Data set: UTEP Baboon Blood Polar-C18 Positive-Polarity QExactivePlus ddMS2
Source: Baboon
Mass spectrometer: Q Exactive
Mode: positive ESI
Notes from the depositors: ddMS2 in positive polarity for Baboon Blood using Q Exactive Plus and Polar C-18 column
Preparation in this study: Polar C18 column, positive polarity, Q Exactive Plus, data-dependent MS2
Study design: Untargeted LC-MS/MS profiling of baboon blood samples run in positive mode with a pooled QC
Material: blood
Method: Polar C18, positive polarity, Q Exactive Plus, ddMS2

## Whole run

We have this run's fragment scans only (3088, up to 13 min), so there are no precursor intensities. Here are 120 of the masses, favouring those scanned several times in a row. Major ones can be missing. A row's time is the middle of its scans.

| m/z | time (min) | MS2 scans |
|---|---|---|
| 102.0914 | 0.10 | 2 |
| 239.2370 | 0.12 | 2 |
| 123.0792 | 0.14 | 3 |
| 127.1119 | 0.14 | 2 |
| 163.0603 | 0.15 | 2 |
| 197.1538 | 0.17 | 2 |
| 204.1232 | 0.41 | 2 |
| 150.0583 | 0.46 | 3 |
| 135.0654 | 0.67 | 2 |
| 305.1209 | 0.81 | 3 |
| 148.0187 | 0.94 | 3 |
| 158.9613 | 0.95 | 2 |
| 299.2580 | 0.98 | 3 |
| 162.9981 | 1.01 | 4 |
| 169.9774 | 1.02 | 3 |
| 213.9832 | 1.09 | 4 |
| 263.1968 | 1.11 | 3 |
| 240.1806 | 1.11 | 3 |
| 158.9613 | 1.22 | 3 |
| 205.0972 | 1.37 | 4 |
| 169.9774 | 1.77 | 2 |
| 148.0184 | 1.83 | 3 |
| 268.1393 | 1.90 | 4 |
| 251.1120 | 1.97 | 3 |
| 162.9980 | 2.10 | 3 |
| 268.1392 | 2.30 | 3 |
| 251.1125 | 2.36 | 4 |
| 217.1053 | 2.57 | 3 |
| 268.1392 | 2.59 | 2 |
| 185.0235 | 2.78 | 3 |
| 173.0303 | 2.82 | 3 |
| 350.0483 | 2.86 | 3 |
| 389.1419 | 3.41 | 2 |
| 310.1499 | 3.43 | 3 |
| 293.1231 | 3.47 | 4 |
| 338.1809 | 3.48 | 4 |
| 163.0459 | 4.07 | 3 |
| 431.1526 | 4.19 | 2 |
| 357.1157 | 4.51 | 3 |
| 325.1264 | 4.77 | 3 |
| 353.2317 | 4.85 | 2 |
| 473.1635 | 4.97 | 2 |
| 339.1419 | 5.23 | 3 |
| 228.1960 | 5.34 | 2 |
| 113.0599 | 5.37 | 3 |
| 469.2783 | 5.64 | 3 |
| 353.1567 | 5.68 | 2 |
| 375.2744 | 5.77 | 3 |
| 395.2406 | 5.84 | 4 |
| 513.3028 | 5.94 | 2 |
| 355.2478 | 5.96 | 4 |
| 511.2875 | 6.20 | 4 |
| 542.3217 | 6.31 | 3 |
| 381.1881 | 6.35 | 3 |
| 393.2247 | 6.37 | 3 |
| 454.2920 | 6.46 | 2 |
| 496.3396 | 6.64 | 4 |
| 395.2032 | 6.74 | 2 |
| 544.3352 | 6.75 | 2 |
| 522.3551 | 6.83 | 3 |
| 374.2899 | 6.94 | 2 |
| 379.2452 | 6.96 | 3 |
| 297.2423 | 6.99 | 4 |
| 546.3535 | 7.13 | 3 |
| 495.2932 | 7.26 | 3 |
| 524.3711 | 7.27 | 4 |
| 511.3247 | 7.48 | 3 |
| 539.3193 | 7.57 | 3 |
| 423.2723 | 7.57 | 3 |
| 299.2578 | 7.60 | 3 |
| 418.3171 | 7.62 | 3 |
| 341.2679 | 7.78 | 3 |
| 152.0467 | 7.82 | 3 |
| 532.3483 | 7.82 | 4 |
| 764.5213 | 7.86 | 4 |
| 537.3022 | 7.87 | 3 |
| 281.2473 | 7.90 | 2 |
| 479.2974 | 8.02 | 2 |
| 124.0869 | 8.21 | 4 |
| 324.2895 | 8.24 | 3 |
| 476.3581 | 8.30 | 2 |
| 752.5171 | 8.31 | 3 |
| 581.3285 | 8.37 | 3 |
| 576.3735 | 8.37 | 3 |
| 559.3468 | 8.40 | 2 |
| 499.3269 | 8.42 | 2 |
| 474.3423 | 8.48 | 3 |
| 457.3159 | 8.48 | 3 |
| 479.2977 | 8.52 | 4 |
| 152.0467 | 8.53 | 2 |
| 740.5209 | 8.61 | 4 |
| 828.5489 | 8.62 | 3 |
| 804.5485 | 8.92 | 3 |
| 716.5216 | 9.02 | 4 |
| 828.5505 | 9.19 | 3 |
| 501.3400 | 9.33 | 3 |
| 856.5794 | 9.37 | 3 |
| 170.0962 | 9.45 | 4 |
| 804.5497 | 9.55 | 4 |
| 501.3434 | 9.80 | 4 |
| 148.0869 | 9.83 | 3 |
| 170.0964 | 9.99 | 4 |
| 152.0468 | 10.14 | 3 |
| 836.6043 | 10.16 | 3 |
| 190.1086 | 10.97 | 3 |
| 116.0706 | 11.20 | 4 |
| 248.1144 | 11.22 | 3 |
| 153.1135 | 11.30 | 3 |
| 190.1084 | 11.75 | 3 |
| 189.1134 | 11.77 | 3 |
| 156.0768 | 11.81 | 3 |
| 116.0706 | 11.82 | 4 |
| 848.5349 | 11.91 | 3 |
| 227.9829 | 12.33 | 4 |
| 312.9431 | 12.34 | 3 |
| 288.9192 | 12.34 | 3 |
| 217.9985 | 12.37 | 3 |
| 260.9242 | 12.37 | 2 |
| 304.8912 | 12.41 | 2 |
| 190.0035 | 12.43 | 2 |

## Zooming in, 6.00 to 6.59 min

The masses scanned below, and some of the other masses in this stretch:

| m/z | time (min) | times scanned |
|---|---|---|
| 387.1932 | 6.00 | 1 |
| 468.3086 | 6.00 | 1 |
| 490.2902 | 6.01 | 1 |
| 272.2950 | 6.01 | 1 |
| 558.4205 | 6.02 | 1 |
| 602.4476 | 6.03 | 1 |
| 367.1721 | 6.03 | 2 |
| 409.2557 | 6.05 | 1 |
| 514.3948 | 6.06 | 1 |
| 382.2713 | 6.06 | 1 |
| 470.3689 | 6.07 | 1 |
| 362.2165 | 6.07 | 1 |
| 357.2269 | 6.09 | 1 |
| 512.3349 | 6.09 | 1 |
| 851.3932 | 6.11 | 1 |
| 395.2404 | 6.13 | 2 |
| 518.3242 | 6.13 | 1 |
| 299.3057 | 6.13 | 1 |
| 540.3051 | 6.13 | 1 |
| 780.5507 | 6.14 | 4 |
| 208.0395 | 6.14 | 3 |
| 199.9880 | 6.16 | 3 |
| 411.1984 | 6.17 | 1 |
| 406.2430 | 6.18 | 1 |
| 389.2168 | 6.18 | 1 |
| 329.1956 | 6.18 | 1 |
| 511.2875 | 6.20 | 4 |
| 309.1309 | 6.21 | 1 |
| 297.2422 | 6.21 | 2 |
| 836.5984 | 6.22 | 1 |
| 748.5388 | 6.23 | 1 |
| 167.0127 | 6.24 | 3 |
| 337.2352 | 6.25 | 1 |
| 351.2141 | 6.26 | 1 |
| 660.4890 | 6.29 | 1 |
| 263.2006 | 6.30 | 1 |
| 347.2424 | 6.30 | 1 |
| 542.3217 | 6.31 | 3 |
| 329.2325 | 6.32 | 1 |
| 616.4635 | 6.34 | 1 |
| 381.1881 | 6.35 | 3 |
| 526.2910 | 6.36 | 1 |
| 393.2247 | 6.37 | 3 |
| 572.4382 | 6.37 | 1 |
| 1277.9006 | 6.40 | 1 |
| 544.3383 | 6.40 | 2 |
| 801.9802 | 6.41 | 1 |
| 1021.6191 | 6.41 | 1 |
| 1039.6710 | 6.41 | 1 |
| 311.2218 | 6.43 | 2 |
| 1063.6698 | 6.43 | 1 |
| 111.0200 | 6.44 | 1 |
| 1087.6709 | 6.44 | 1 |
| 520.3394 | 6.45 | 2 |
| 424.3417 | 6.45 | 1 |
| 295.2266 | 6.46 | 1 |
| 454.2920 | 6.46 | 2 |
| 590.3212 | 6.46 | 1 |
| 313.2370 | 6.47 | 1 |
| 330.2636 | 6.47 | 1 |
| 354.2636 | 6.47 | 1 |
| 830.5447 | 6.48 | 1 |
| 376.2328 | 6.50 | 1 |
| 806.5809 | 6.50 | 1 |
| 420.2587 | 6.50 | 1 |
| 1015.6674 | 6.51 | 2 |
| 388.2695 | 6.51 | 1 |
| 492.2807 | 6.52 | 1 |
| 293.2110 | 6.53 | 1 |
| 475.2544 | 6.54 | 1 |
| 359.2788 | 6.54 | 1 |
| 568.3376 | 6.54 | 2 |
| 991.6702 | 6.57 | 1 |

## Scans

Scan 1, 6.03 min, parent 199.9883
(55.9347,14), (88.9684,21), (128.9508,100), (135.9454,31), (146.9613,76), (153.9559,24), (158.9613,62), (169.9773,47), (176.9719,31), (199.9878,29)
Reads as iron adduct ion (FeC5H8N2O3+).

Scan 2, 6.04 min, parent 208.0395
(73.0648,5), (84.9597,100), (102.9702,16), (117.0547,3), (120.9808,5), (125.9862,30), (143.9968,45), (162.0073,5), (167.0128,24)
Reads as calcium adduct ion (CaC7H10N3O2+).

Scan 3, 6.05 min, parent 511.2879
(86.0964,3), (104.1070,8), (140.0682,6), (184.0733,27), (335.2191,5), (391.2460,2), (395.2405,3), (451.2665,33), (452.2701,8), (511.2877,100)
Precursor loses C2H4O2 to 451.2665. Low-mass fragments fit 104.1070 C5H14NO+, 86.0964 C5H12N+.

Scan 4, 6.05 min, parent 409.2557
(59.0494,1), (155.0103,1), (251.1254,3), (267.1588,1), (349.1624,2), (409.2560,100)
Tentative composition C21H38NaO6+.
Fragment ions: 59.0494 C3H7O+; 251.1254 C12H20NaO4+; 267.1588 C15H23O4+; 409.2560 C21H38NaO6+ (precursor)

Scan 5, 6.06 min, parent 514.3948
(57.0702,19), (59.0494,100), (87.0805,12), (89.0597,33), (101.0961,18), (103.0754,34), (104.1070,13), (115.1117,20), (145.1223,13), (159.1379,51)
Tentative composition C25H56NO9+.
Fragment ions: 57.0702 C4H9+; 59.0494 C3H7O+; 87.0805 C5H11O+; 89.0597 C4H9O2+; 101.0961 C6H13O+; 103.0754 C5H11O2+; 115.1117 C7H15O+; 145.1223 C8H17O2+; 159.1379 C9H19O2+

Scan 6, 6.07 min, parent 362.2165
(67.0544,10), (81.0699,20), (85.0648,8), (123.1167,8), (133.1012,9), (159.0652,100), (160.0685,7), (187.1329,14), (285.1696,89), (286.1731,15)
Tentative composition C17H32NO7+.
Fragment ions: 67.0544 C5H7+; 81.0699 C6H9+; 85.0648 C5H9O+; 123.1167 C9H15+; 133.1012 C10H13+; 159.0652 C7H11O4+; 187.1329 C10H19O3+; 285.1696 C15H25O5+ (C2H7NO2 lost)

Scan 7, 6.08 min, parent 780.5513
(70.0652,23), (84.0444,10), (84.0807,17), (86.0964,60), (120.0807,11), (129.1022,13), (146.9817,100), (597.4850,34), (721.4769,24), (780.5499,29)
C42H80NNaO8P+; most likely C42H80NO8P as [M+Na]+. No structure assigned.
Fragment ions: 70.0652 C4H8N+; 84.0444 C4H6NO+; 84.0807 C5H10N+; 86.0964 C5H12N+; 120.0807 C8H10N+; 146.9817 C2H5NaO4P+; 721.4769 C39H71NaO8P+ (C3H9N lost); 780.5499 C42H80NNaO8P+ (precursor)

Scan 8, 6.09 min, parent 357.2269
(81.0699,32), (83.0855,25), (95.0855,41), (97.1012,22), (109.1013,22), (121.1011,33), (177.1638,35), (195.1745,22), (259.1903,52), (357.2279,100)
Tentative composition C19H33O6+.
Fragment ions: 81.0699 C6H9+; 83.0855 C6H11+; 95.0855 C7H11+; 97.1012 C7H13+; 109.1013 C8H13+; 121.1011 C9H13+; 177.1638 C13H21+; 195.1745 C13H23O+; 259.1903 C14H27O4+ (C5H6O2 lost); 357.2279 C19H33O6+ (precursor)

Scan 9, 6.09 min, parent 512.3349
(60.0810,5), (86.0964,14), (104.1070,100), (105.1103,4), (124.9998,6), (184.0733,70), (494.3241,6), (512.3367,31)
A weak lead: LPC 16:0;O, C24H50NO8P, [M+H]+.
Fragment ions: 60.0810 C3H10N+; 86.0964 C5H12N+; 104.1070 C5H14NO+; 124.9998 C2H6O4P+; 184.0733 C5H15NO4P+; 494.3241 C24H49NO7P+ (H2O lost); 512.3367 C24H51NO8P+ (precursor)

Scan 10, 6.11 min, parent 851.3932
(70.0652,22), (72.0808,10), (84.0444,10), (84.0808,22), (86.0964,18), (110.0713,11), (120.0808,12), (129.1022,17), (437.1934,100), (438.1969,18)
Low-mass fragments fit 129.1022 C6H13N2O+, 120.0808 C8H10N+, 110.0713 C5H8N3+, 86.0964 C5H12N+, 84.0808 C5H10N+, 84.0444 C4H6NO+, 72.0808 C4H10N+, 70.0652 C4H8N+.

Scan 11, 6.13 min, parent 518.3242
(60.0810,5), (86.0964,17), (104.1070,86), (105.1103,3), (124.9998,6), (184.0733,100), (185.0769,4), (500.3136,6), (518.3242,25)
Level 3: LPC 18:3 | C26H48NO7P | [M+H]+.
Fragment ions: 60.0810 C3H10N+; 86.0964 C5H12N+; 104.1070 C5H14NO+; 124.9998 C2H6O4P+; 184.0733 C5H15NO4P+; 500.3136 C26H47NO6P+ (H2O lost); 518.3242 C26H49NO7P+ (precursor)

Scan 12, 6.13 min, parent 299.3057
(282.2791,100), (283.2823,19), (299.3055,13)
[M+H]+ of C18H38N2O; a weak lead is N-(2-aminoethyl)hexadecanamide, CCCCCCCCCCCCCCCC(=O)NCCN or something close to it.
Fragment ions: 282.2791 C18H36NO+ (NH3 lost); 299.3055 C18H39N2O+ (precursor)

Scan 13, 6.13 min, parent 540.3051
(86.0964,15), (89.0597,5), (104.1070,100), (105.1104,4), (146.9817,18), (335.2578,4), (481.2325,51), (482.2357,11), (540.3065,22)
Appears at about the same time as scan 11, and the two masses fit one molecule, C26H48NO7P, as [M+H]+ there and [M+Na]+ here. The ion is then C26H48NNaO7P+.
Fragment ions: 86.0964 C5H12N+; 104.1070 C5H14NO+; 146.9817 C2H5NaO4P+; 481.2325 C23H39NaO7P+ (C3H9N lost); 540.3065 C26H48NNaO7P+ (precursor)

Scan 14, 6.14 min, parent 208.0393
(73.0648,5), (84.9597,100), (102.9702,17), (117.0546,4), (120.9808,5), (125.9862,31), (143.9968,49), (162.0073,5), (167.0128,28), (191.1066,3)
Reads as calcium adduct ion (CaC7H10N3O2+).

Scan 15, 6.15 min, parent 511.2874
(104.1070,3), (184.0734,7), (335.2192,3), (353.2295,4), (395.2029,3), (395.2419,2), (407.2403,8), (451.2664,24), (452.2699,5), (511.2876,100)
Precursor loses C2H4O2 to 451.2664. Low-mass fragments fit 104.1070 C5H14NO+.

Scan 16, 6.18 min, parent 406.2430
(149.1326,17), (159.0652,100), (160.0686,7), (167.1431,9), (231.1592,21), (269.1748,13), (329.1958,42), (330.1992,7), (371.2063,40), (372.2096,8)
Tentative composition C19H36NO8+.
Fragment ions: 149.1326 C11H17+; 159.0652 C7H11O4+; 167.1431 C11H19O+; 231.1592 C12H23O4+; 269.1748 C15H25O4+; 329.1958 C17H29O6+ (C2H7NO2 lost); 371.2063 C19H31O7+ (H2O + NH3 lost)

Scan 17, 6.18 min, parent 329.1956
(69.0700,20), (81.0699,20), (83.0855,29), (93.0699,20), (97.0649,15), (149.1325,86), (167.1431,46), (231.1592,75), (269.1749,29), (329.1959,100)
Tentative composition C17H29O6+.
Fragment ions: 69.0700 C5H9+; 81.0699 C6H9+; 83.0855 C6H11+; 93.0699 C7H9+; 97.0649 C6H9O+; 149.1325 C11H17+; 167.1431 C11H19O+; 231.1592 C12H23O4+ (C5H6O2 lost); 269.1749 C15H25O4+ (C2H4O2 lost); 329.1959 C17H29O6+ (precursor)

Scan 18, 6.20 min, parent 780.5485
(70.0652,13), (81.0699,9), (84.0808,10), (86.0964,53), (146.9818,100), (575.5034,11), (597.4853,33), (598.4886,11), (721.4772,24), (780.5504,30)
C42H80NNaO8P+; most likely C42H80NO8P as [M+Na]+. No structure assigned.
Fragment ions: 70.0652 C4H8N+; 81.0699 C6H9+; 84.0808 C5H10N+; 86.0964 C5H12N+; 146.9818 C2H5NaO4P+; 721.4772 C39H71NaO8P+ (C3H9N lost); 780.5504 C42H80NNaO8P+ (precursor)

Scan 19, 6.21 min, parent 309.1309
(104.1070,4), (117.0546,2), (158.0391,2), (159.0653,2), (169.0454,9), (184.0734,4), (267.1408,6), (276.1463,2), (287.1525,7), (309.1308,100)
Low-mass fragments fit 159.0653 C7H11O4+, 117.0546 C5H9O3+, 104.1070 C5H14NO+.

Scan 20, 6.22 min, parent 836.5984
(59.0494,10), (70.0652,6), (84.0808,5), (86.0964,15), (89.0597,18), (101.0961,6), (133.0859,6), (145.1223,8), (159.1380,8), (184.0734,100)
Low-mass fragments fit 159.1380 C9H19O2+, 145.1223 C8H17O2+, 133.0859 C6H13O3+, 101.0961 C6H13O+, 89.0597 C4H9O2+, 86.0964 C5H12N+, 84.0808 C5H10N+, 70.0652 C4H8N+, 59.0494 C3H7O+.

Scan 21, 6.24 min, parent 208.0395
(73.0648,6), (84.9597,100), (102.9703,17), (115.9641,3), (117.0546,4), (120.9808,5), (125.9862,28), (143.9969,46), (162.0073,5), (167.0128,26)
Reads as calcium adduct ion (CaC7H10N3O2+).

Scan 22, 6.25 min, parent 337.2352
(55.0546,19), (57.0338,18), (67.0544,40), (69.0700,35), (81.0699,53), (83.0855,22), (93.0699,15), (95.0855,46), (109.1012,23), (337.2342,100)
Tentative composition C18H34NaO4+.
Fragment ions: 55.0546 C4H7+; 57.0338 C3H5O+; 67.0544 C5H7+; 69.0700 C5H9+; 81.0699 C6H9+; 83.0855 C6H11+; 93.0699 C7H9+; 95.0855 C7H11+; 109.1012 C8H13+; 337.2342 C18H34NaO4+ (precursor)

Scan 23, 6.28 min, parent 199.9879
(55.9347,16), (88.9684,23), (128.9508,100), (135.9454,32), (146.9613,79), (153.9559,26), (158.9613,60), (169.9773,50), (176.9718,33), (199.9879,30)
Reads as iron adduct ion (FeC5H8N2O3+).

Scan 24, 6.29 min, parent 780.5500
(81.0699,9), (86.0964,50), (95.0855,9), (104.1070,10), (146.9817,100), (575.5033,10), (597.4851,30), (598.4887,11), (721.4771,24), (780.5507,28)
C42H80NNaO8P+; most likely C42H80NO8P as [M+Na]+. No structure assigned.
Fragment ions: 81.0699 C6H9+; 86.0964 C5H12N+; 95.0855 C7H11+; 104.1070 C5H14NO+; 146.9817 C2H5NaO4P+; 721.4771 C39H71NaO8P+ (C3H9N lost); 780.5507 C42H80NNaO8P+ (precursor)

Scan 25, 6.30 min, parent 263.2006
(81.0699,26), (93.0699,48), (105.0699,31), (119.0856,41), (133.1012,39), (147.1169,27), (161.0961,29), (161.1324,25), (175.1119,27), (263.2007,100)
A weak lead: FA 17:3;O, C17H28O3, [M+H-H2O]+.
Fragment ions: 81.0699 C6H9+; 93.0699 C7H9+; 105.0699 C8H9+; 119.0856 C9H11+; 133.1012 C10H13+; 147.1169 C11H15+; 161.0961 C11H13O+; 161.1324 C12H17+; 175.1119 C12H15O+ (C5H12O lost); 263.2007 C17H27O2+ (precursor)

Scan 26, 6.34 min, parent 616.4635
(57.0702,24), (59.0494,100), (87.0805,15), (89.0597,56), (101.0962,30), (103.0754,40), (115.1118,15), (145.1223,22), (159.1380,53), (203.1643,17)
[M+NH4]+ of C30H62O11; a weak lead is CCCCCCCCCCOCCOCCOCCOCCOCCOCCOCCOCCOCCOCCO or something close to it.
Fragment ions: 57.0702 C4H9+; 59.0494 C3H7O+; 87.0805 C5H11O+; 89.0597 C4H9O2+; 101.0962 C6H13O+; 103.0754 C5H11O2+; 115.1118 C7H15O+; 145.1223 C8H17O2+; 159.1380 C9H19O2+; 203.1643 C11H23O3+

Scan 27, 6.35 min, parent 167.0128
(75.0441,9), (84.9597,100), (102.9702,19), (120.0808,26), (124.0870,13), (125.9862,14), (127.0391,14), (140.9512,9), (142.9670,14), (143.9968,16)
Likely inorganic or metal-containing ion. A better scan would help confirm this.

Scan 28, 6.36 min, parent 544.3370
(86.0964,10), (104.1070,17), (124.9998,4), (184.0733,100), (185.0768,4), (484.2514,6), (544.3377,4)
A weak lead: LPC 20:4, C28H50NO7P, [M+H]+.
Fragment ions: 86.0964 C5H12N+; 104.1070 C5H14NO+; 184.0733 C5H15NO4P+; 544.3377 C28H51NO7P+ (precursor)

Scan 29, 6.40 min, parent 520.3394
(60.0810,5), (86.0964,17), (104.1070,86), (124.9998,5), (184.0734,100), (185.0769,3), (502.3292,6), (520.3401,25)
lysophosphatidylcholine; LPC 18:2; C26H50NO7P; [M+H]+. Double-bond position and branching are not determined.
Fragment ions: 60.0810 C3H10N+; 86.0964 C5H12N+; 104.1070 C5H14NO+; 124.9998 C2H6O4P+; 184.0734 C5H15NO4P+; 502.3292 C26H49NO6P+ (H2O lost); 520.3401 C26H51NO7P+ (precursor)

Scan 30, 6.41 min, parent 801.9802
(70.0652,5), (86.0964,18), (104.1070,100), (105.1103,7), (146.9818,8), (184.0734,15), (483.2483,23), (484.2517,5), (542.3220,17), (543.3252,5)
Low-mass fragments fit 104.1070 C5H14NO+, 86.0964 C5H12N+.

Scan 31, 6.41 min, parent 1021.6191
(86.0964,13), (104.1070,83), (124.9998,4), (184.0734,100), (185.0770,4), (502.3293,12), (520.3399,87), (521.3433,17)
Low-mass fragments fit 104.1070 C5H14NO+, 86.0964 C5H12N+.

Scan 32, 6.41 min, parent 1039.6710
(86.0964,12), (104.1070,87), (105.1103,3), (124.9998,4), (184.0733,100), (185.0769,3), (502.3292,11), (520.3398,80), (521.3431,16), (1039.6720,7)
Elutes with scan 29, and the two masses fit one molecule, C26H50NO7P, as [M+H]+ there and [2M+H]+ here. The ion is then C52H101N2O14P2+.
Fragment ions: 86.0964 C5H12N+; 104.1070 C5H14NO+; 184.0733 C5H15NO4P+; 502.3292 C26H49NO6P+; 1039.6720 C52H101N2O14P2+ (precursor)

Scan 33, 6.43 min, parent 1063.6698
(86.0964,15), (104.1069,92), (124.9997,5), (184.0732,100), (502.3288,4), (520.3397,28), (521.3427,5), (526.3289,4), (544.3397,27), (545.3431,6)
Low-mass fragments fit 104.1069 C5H14NO+, 86.0964 C5H12N+.

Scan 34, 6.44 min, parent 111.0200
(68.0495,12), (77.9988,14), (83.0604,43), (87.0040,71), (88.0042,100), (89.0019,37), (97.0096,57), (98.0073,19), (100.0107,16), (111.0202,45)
Not annotated.

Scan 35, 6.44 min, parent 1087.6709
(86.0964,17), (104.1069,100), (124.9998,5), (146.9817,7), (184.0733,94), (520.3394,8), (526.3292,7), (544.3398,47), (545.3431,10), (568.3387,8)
Comes out with scan 28, and together they fit one molecule, C28H50NO7P, as [M+H]+ there and [2M+H]+ here. The ion is then C56H101N2O14P2+.
Fragment ions: 86.0964 C5H12N+; 104.1069 C5H14NO+; 124.9998 C2H6O4P+; 184.0733 C5H15NO4P+

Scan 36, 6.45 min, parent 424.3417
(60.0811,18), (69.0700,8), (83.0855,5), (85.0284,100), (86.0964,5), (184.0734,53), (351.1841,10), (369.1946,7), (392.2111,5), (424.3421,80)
Low-mass fragments fit 85.0284 C4H5O2+, 83.0855 C6H11+, 69.0700 C5H9+, 60.0811 C3H10N+.

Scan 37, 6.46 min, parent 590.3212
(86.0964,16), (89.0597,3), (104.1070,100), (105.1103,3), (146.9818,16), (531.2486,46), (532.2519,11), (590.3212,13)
A weak lead: LPC 22:6, C30H50NO7P, [M+Na]+.
Fragment ions: 86.0964 C5H12N+; 104.1070 C5H14NO+; 146.9818 C2H5NaO4P+; 531.2486 C27H41NaO7P+ (C3H9N lost); 590.3212 C30H50NNaO7P+ (precursor)

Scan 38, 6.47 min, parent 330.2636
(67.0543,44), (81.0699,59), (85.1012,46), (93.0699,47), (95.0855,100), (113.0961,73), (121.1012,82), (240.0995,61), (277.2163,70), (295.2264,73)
Precursor loses H2O + NH3 to 295.2264. Formula candidates: C18H36NO4+ 0.54. Assuming C18H36NO4+: fragment formulas: 295.2264 C18H31O3+, 277.2163 C18H29O2+, 121.1012 C9H13+, 113.0961 C7H13O+, 95.0855 C7H11+, 93.0699 C7H9+, 85.1012 C6H13+, 81.0699 C6H9+, 67.0543 C5H7+. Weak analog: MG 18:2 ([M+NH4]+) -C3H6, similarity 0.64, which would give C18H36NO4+.

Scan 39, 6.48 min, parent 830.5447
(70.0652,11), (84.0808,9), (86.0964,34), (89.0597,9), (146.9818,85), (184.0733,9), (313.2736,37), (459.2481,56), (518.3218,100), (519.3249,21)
Low-mass fragments fit 89.0597 C4H9O2+, 86.0964 C5H12N+, 84.0808 C5H10N+, 70.0652 C4H8N+.

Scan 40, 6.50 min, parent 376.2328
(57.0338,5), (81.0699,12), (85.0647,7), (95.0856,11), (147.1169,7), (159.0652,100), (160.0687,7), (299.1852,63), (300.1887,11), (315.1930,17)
Tentative composition C18H34NO7+.
Fragment ions: 57.0338 C3H5O+; 81.0699 C6H9+; 85.0647 C5H9O+; 95.0856 C7H11+; 147.1169 C11H15+; 159.0652 C7H11O4+; 299.1852 C16H27O5+ (C2H7NO2 lost)

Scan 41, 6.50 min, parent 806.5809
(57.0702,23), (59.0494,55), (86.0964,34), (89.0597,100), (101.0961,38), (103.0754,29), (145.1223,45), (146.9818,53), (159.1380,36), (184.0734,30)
Tentative composition C39H84NO15+. A better scan would help confirm this.
Fragment ions: 57.0702 C4H9+; 59.0494 C3H7O+; 89.0597 C4H9O2+; 101.0961 C6H13O+; 103.0754 C5H11O2+; 145.1223 C8H17O2+; 159.1380 C9H19O2+

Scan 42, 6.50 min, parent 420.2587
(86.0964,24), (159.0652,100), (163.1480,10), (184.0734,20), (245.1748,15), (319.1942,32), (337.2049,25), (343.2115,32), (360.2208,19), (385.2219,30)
Precursor loses H2O + NH3 to 385.2219. Low-mass fragments fit 163.1480 C12H19+, 159.0652 C7H11O4+, 86.0964 C5H12N+.

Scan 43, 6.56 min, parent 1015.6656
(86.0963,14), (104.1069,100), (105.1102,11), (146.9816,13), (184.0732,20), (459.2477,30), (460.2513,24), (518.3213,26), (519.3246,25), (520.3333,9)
Low-mass fragments fit 104.1069 C5H14NO+, 86.0963 C5H12N+.

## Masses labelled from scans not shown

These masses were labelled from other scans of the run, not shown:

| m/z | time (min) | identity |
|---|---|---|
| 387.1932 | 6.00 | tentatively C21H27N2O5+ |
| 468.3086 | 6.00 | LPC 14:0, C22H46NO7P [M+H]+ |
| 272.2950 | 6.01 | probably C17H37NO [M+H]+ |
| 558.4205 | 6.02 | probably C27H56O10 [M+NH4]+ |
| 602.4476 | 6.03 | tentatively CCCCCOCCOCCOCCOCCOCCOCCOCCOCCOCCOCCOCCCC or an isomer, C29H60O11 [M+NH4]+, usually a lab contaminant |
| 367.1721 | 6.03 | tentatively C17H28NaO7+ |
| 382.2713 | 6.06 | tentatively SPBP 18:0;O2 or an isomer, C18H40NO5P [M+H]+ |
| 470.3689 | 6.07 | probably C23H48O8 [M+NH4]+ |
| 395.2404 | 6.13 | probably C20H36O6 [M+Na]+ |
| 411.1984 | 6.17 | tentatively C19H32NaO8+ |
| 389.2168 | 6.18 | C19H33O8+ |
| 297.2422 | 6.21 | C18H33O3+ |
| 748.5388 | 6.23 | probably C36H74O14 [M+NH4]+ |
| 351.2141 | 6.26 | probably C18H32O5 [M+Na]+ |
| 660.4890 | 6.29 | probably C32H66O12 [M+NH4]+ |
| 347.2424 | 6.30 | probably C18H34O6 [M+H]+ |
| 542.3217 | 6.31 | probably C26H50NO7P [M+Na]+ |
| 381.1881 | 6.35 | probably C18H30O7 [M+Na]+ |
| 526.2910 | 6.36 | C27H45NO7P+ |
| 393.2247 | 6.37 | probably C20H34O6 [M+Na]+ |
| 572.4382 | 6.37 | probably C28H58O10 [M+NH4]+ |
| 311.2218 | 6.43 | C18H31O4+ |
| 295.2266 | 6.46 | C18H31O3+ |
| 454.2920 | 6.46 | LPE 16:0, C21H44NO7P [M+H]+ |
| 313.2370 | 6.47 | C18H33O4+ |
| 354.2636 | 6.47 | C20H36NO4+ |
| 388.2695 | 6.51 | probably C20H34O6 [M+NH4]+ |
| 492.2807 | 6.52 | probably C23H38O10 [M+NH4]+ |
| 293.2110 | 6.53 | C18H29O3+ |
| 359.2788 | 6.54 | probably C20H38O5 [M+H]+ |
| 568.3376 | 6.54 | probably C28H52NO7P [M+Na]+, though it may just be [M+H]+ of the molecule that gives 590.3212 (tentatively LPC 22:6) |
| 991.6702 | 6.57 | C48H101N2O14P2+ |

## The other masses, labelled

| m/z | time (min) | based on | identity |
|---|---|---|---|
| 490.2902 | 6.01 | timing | probably [M+Na]+ of the molecule that gives 468.3086 (LPC 14:0) |
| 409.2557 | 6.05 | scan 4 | tentatively C21H38NaO6+ |
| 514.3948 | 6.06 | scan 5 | tentatively C25H56NO9+ |
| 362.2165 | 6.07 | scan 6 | tentatively C17H32NO7+ |
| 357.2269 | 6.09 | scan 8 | tentatively C19H33O6+ |
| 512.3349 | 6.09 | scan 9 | tentatively LPC 16:0;O, C24H50NO8P [M+H]+ |
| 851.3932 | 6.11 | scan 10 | no label |
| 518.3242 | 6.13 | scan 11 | LPC 18:3, C26H48NO7P [M+H]+ |
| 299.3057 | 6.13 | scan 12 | tentatively N-(2-aminoethyl)hexadecanamide or an isomer, C18H38N2O [M+H]+, usually a lab contaminant |
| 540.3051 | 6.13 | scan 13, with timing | probably [M+Na]+ of the molecule that gives 518.3242 (LPC 18:3) |
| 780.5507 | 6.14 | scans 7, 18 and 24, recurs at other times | probably C42H80NO8P [M+Na]+ (perhaps background, or a peak's tail) |
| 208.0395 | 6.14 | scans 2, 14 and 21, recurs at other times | probably a calcium adduct ion (perhaps background, or a peak's tail) |
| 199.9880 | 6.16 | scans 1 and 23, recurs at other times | probably an iron adduct ion (perhaps background, or a peak's tail) |
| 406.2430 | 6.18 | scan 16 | tentatively C19H36NO8+ |
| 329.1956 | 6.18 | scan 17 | tentatively C17H29O6+ |
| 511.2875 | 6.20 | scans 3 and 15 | no label |
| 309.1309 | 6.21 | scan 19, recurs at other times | no label (perhaps background, or a peak's tail) |
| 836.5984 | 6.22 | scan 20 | no label |
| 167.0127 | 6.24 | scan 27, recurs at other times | probably an inorganic or metal-containing ion (perhaps background, or a peak's tail) |
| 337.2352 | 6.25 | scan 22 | tentatively C18H34NaO4+ |
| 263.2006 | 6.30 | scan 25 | tentatively FA 17:3;O, C17H28O3 [M+H-H2O]+ |
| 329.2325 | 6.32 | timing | probably [M+H-H2O]+ of the molecule that gives 347.2424 (C18H34O6) |
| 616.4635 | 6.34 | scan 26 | tentatively CCCCCCCCCCOCCOCCOCCOCCOCCOCCOCCOCCOCCOCCO or an isomer, C30H62O11 [M+NH4]+, usually a lab contaminant |
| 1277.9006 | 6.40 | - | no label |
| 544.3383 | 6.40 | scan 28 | tentatively LPC 20:4, C28H50NO7P [M+H]+ |
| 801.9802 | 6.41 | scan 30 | no label |
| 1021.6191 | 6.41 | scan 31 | no label |
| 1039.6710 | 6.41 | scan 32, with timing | probably [2M+H]+ of the molecule that gives 520.3394 (LPC 18:2) |
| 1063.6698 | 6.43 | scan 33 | no label |
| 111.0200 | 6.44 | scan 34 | no label |
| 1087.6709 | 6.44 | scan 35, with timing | probably [2M+H]+ of the molecule that gives 544.3383 (tentatively LPC 20:4) |
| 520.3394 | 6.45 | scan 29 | LPC 18:2, C26H50NO7P [M+H]+ |
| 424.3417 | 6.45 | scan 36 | no label |
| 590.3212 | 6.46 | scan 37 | tentatively LPC 22:6, C30H50NO7P [M+Na]+ |
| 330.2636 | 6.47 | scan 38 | no label |
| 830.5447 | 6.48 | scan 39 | no label |
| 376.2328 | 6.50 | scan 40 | tentatively C18H34NO7+ |
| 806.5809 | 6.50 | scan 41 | tentatively C39H84NO15+ |
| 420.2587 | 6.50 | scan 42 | no label |
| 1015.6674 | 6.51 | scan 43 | no label |
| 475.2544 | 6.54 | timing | probably [M+H]+ of the molecule that gives 492.2807 (C23H38O10) |

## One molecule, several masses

- At 6.00 min, 2 masses probably come from one molecule, LPC 14:0 (C22H46NO7P): 468.3086 [M+H]+ and 490.2902 [M+Na]+.
- At 6.13 min, 2 masses probably come from one molecule, LPC 18:3 (C26H48NO7P): 518.3242 [M+H]+ and 540.3051 [M+Na]+.
- At 6.30 min, 2 masses probably come from one molecule, C18H34O6: 347.2424 [M+H]+ and 329.2325 [M+H-H2O]+.
- At 6.40 min, 2 masses probably come from one molecule, tentatively LPC 20:4 (C28H50NO7P): 544.3383 [M+H]+ and 1087.6709 [2M+H]+.
- At 6.45 min, 2 masses probably come from one molecule, LPC 18:2 (C26H50NO7P): 520.3394 [M+H]+ and 1039.6710 [2M+H]+.
- At 6.52 min, 2 masses probably come from one molecule, C23H38O10: 492.2807 [M+NH4]+ and 475.2544 [M+H]+.